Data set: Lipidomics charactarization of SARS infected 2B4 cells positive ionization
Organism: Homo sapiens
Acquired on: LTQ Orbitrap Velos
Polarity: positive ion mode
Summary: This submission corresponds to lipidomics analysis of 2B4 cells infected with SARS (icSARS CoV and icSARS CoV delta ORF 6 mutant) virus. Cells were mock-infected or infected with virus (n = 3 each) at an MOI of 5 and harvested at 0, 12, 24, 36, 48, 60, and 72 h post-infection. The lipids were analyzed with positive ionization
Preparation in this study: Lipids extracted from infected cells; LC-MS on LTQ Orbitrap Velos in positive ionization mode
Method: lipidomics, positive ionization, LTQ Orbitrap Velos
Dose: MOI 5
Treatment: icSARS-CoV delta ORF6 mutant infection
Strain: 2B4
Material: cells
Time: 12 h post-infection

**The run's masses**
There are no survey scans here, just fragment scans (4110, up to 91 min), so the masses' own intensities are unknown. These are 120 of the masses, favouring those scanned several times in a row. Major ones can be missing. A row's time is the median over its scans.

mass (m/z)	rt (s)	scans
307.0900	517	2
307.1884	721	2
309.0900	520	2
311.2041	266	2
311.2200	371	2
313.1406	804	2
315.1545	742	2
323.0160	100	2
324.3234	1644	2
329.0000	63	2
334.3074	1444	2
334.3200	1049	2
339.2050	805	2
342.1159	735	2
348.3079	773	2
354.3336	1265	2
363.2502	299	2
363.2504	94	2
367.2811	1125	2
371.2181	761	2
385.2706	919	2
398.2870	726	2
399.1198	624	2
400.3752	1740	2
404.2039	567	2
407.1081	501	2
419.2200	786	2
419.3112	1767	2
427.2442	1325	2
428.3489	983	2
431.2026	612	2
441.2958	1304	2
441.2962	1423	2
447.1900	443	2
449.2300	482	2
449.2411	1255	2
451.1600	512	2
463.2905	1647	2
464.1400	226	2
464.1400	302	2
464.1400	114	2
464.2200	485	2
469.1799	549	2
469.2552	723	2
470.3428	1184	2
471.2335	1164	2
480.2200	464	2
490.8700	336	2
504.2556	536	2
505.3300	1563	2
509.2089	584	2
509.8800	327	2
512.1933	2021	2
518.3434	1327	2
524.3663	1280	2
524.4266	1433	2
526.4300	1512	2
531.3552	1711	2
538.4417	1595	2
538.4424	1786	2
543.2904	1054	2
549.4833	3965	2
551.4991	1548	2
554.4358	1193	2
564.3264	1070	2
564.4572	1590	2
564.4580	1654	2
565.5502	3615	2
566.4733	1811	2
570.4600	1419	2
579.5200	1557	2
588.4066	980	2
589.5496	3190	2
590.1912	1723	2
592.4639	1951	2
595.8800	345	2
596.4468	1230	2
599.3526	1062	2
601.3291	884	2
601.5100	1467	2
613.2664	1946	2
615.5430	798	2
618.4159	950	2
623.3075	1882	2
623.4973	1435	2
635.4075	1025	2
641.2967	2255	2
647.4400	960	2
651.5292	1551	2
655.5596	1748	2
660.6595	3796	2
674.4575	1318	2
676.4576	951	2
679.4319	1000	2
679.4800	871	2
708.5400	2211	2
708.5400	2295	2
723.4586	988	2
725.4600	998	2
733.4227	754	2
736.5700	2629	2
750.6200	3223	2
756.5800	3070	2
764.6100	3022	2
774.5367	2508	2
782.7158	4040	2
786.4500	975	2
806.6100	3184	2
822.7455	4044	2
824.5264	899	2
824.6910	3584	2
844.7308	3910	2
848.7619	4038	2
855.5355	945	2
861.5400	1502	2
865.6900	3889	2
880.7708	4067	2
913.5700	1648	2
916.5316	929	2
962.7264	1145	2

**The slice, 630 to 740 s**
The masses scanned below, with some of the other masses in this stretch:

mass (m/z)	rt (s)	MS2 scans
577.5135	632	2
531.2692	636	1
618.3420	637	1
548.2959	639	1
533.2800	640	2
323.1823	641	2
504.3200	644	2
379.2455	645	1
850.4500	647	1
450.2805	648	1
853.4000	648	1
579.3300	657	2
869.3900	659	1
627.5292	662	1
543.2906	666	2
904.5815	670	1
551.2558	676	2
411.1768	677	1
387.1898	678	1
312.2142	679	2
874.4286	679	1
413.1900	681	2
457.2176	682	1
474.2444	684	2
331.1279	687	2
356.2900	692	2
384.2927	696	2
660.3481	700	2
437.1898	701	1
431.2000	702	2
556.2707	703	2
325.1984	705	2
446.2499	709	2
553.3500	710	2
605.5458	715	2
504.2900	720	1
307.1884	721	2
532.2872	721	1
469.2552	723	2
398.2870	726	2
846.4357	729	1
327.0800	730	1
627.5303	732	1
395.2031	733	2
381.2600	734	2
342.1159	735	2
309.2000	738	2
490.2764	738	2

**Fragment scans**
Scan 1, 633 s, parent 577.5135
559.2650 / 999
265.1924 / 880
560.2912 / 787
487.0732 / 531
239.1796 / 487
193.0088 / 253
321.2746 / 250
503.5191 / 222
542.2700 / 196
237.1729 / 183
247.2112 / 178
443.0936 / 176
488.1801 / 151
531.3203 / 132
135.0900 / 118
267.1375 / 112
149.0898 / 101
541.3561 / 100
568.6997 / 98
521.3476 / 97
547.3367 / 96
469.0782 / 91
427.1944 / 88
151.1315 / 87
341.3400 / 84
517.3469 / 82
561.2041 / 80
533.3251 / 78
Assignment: Ion formula C37H69O4+; adduct and structure open. A better scan would help confirm this.

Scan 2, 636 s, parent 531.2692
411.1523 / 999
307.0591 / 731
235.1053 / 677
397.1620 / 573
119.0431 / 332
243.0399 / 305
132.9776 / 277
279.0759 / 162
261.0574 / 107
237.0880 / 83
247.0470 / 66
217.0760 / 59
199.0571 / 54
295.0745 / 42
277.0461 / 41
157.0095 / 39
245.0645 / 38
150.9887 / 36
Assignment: Ion formula probably C33H39O6+. Another ion of the same compound would help confirm this. Some main peaks are unassigned, so the spectrum may be mixed.

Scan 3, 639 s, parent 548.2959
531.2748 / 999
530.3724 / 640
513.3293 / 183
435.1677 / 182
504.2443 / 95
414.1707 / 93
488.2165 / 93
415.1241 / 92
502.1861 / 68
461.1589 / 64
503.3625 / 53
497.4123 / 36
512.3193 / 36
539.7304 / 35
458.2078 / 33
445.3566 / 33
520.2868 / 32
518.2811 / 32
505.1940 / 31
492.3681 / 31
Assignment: Ion formula probably C33H42NO6+. A better scan would help confirm this.

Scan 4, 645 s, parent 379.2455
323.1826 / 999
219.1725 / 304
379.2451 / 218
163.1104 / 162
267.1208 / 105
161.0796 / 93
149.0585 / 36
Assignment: Ion formula probably C22H35O5+.
Peak assignments: 379.2451: C22H35O5+ (precursor); 323.1826: C18H27O5+ (loss of C4H8); 267.1208: C14H19O5+ (loss of C8H16); 219.1725: C15H23O+ (loss of C7H12O4); 163.1104: C11H15O+; 161.0796: C7H13O4+

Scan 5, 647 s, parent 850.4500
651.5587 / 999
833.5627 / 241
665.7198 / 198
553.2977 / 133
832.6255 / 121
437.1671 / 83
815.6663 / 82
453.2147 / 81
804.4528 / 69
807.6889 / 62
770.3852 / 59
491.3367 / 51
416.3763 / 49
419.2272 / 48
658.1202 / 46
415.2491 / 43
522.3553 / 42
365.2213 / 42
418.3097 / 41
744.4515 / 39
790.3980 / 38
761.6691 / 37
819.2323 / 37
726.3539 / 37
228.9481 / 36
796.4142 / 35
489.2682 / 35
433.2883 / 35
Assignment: Ion formula probably C42H69NNaO15+. A better scan would help confirm this. Some main peaks are unassigned, so the spectrum may be mixed.

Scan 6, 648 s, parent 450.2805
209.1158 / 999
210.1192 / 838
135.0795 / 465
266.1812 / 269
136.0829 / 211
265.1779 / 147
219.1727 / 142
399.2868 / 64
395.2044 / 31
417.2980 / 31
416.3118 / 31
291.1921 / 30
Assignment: Ion formula probably C25H40NO6+. A better scan would help confirm this.
Peak assignments: 265.1779: C16H25O3+ (loss of C9H15NO3); 219.1727: C15H23O+; 209.1158: C12H17O3+; 135.0795: C9H11O+

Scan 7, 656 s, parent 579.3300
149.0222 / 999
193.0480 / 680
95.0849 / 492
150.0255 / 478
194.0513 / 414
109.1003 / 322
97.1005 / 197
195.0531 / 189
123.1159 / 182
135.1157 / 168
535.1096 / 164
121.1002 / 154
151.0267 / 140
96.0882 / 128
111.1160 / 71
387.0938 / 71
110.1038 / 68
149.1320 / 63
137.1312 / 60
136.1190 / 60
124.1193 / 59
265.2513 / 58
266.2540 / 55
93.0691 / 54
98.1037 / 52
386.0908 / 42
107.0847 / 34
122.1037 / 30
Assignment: Low-mass fragments fit 149.1320 C11H17+, 137.1312 C10H17+, 135.1157 C10H15+, 123.1159 C9H15+, 121.1002 C9H13+, 111.1160 C8H15+, 109.1003 C8H13+, 97.1005 C7H13+, 95.0849 C7H11+, 93.0691 C7H9+.

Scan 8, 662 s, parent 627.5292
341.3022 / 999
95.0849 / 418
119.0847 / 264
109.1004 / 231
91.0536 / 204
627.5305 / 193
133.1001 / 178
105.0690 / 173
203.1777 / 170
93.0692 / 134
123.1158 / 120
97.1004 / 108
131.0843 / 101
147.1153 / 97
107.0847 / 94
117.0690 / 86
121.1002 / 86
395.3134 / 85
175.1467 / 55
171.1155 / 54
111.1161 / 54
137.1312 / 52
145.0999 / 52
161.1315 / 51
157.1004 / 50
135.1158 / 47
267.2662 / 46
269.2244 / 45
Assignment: Ion C41H71O4+, likely [M+H-H2O]+ of C41H72O5; structure open.
Peak assignments: 627.5305: C41H71O4+ (precursor); 395.3134: C24H43O4+; 341.3022: C21H41O3+; 269.2244: C20H29+; 267.2662: C18H35O+; 203.1777: C15H23+; 175.1467: C13H19+; 171.1155: C13H15+; 161.1315: C12H17+; 157.1004: C12H13+; 147.1153: C11H15+; 145.0999: C11H13+; 137.1312: C10H17+; 135.1158: C10H15+; 133.1001: C10H13+; 131.0843: C10H11+; 123.1158: C9H15+; 121.1002: C9H13+; 119.0847: C9H11+; 117.0690: C9H9+; 111.1161: C8H15+; 109.1004: C8H13+; 107.0847: C8H11+; 105.0690: C8H9+; 97.1004: C7H13+; 95.0849: C7H11+; 93.0692: C7H9+; 91.0536: C7H7+

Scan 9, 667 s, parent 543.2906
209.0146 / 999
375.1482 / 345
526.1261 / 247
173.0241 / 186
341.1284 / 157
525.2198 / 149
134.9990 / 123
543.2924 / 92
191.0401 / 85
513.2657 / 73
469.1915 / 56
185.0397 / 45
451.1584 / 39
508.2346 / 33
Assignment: Ion formula probably C31H43O8+. A better scan would help confirm this. Some main peaks are unassigned, so the spectrum may be mixed.

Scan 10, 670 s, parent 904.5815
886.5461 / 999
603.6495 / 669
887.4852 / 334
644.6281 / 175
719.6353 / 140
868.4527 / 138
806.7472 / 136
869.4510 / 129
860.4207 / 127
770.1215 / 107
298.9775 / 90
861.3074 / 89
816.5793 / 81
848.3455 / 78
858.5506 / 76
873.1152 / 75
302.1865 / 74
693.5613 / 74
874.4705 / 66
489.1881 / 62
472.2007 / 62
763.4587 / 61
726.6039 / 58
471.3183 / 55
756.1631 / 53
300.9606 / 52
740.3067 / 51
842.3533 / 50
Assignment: Tentatively the lipid PI 38:4 (C47H83O13P, [M+NH4]+).

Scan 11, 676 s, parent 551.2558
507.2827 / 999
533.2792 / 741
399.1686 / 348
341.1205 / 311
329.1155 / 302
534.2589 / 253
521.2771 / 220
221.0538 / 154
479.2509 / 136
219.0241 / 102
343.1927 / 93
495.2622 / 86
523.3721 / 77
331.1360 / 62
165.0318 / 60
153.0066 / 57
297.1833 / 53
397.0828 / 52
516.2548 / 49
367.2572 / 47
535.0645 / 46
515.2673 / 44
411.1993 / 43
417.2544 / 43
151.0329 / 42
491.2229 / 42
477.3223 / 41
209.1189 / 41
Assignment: Ion formula probably C30H40NaO8+. A better scan would help confirm this.

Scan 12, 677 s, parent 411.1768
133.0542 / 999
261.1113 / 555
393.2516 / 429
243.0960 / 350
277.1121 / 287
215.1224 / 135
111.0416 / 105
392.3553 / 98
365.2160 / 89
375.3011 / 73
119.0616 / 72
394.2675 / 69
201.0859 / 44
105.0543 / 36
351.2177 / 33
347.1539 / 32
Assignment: Ion formula probably C24H27O6+. Some main peaks are unassigned, so the spectrum may be mixed.

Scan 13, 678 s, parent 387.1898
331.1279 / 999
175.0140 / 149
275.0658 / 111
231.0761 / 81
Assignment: Precursor loses C4H8 to 331.1279. Ranked ion formulas (unconfirmed): C19H32O6P+, score 0.54; C24H28NaO3+, score 0.09. Under C19H32O6P+: fragment formulas: 331.1279 C15H24O6P+, 275.0658 C11H16O6P+, 231.0761 C10H16O4P+, 175.0140 C6H8O4P+. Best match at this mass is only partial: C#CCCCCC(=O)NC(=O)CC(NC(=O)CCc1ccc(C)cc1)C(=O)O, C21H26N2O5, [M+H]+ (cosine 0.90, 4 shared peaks).

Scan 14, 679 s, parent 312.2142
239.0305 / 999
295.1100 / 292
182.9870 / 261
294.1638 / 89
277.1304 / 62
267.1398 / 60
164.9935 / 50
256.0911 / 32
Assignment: Ion formula C17H30NO4+; adduct and structure open. A better scan would help confirm this. Some main peaks are unassigned, so the spectrum may be mixed.

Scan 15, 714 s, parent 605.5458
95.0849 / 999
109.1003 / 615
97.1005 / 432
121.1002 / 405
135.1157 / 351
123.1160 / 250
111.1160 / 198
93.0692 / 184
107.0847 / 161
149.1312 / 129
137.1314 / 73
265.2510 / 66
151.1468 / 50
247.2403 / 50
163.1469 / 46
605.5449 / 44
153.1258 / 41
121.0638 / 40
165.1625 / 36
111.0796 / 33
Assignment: Ion formula C39H73O4+; adduct and structure open.
Peak assignments: 605.5449: C39H73O4+ (precursor); 265.2510: C18H33O+; 247.2403: C18H31+; 163.1469: C12H19+; 153.1258: C10H17O+; 151.1468: C11H19+; 149.1312: C11H17+; 137.1314: C10H17+; 135.1157: C10H15+; 123.1160: C9H15+; 121.1002: C9H13+; 121.0638: C8H9O+; 111.1160: C8H15+; 109.1003: C8H13+; 107.0847: C8H11+; 97.1005: C7H13+; 95.0849: C7H11+; 93.0692: C7H9+

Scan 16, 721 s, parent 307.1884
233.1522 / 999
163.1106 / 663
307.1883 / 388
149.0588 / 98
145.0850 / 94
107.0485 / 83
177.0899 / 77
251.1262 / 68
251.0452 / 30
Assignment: Ion formula C18H27O4+; adduct and structure open.
Peak assignments: 307.1883: C18H27O4+ (precursor); 251.1262: C14H19O4+ (loss of C4H8); 233.1522: C15H21O2+ (loss of C3H6O2); 177.0899: C11H13O2+ (loss of C7H14O2); 163.1106: C11H15O+ (loss of C7H12O3); 149.0588: C9H9O2+ (loss of C9H18O2); 145.0850: C7H13O3+ (loss of C11H14O); 107.0485: C7H7O+

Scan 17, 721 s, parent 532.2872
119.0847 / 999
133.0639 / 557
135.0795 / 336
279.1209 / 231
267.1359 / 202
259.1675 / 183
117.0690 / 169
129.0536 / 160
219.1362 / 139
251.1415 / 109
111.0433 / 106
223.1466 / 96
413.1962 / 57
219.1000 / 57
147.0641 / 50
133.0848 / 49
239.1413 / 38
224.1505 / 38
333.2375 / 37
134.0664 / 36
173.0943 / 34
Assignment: Ranked ion formulas (unconfirmed): C29H42NO8+, score 0.52. Under C29H42NO8+: peaks explained: 279.1209 C15H19O5+, 267.1359 C18H19O2+, 259.1675 C17H23O2+, 251.1415 C18H19O+, 223.1466 C17H19+, 219.1362 C14H19O2+, 219.1000 C13H15O3+, 147.0641 C6H11O4+, 135.0795 C9H11O+, 133.0639 C9H9O+, 129.0536 C6H9O3+, 119.0847 C9H11+, 117.0690 C9H9+, 111.0433 C6H7O2+.

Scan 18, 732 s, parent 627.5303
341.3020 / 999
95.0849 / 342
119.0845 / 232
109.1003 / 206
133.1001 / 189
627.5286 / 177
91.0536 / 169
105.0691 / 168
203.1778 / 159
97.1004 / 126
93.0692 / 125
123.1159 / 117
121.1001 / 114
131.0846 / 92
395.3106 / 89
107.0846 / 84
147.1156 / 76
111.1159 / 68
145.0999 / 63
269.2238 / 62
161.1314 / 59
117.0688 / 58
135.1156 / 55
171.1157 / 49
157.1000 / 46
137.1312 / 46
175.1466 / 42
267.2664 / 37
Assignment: Ion C41H71O4+, likely [M+H-H2O]+ of C41H72O5; structure open. Likely class: Glycerolipids.
Peak assignments: 627.5286: C41H71O4+ (precursor); 395.3106: C24H43O4+; 341.3020: C21H41O3+; 269.2238: C20H29+; 203.1778: C15H23+; 175.1466: C13H19+; 171.1157: C13H15+; 161.1314: C12H17+; 157.1000: C12H13+; 147.1156: C11H15+; 145.0999: C11H13+; 137.1312: C10H17+; 135.1156: C10H15+; 133.1001: C10H13+; 131.0846: C10H11+; 123.1159: C9H15+; 121.1001: C9H13+; 119.0845: C9H11+; 117.0688: C9H9+; 111.1159: C8H15+; 109.1003: C8H13+; 107.0846: C8H11+; 105.0691: C8H9+; 97.1004: C7H13+; 95.0849: C7H11+; 93.0692: C7H9+; 91.0536: C7H7+

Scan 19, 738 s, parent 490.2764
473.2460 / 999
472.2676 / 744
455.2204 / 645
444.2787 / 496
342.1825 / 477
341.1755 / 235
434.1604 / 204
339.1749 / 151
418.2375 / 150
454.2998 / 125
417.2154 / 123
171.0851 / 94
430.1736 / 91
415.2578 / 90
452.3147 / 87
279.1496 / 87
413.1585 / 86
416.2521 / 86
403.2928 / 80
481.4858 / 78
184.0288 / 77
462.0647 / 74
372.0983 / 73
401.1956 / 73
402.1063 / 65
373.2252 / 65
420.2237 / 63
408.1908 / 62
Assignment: Ion formula probably C27H40NO7+.

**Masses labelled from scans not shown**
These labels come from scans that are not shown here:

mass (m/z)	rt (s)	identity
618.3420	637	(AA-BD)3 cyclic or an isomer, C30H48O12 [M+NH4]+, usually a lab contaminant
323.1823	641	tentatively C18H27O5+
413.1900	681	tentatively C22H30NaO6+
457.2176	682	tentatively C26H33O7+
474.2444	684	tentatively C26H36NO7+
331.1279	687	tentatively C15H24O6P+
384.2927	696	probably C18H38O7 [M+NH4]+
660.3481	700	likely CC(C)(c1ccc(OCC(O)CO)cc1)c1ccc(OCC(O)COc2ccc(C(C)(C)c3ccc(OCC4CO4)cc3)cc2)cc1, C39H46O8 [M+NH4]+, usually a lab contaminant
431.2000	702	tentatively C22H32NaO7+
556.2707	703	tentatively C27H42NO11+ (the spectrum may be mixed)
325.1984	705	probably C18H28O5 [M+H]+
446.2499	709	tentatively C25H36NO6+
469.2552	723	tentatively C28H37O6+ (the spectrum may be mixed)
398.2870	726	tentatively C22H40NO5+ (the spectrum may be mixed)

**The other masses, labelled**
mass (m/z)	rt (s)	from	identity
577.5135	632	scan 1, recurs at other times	probably C37H69O4+ (perhaps background, or a peak's tail)
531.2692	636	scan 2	tentatively C33H39O6+ (the spectrum may be mixed)
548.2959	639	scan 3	tentatively C33H42NO6+
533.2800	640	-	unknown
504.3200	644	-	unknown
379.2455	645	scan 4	tentatively C22H35O5+
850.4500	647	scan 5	tentatively C42H69NNaO15+ (the spectrum may be mixed)
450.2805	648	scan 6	tentatively C25H40NO6+
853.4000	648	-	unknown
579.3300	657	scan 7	unknown
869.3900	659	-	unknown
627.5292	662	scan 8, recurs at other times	probably C41H72O5 [M+H-H2O]+ (perhaps background, or a peak's tail)
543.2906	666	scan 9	tentatively C31H43O8+ (the spectrum may be mixed)
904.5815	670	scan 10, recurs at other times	tentatively PI 38:4, C47H83O13P [M+NH4]+ (perhaps background, or a peak's tail)
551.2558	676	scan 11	tentatively C30H40NaO8+
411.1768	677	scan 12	tentatively C24H27O6+ (the spectrum may be mixed)
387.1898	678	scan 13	unknown
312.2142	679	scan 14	probably C17H30NO4+ (the spectrum may be mixed)
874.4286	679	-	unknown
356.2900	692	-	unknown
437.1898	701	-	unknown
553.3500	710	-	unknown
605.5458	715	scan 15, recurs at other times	C39H73O4+ (perhaps background, or a peak's tail)
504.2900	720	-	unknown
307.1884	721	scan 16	C18H27O4+
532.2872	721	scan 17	unknown
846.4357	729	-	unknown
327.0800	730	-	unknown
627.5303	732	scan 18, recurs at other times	probably C41H72O5 [M+H-H2O]+ (perhaps background, or a peak's tail)
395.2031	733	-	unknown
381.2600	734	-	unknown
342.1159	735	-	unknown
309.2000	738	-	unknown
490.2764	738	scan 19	tentatively C27H40NO7+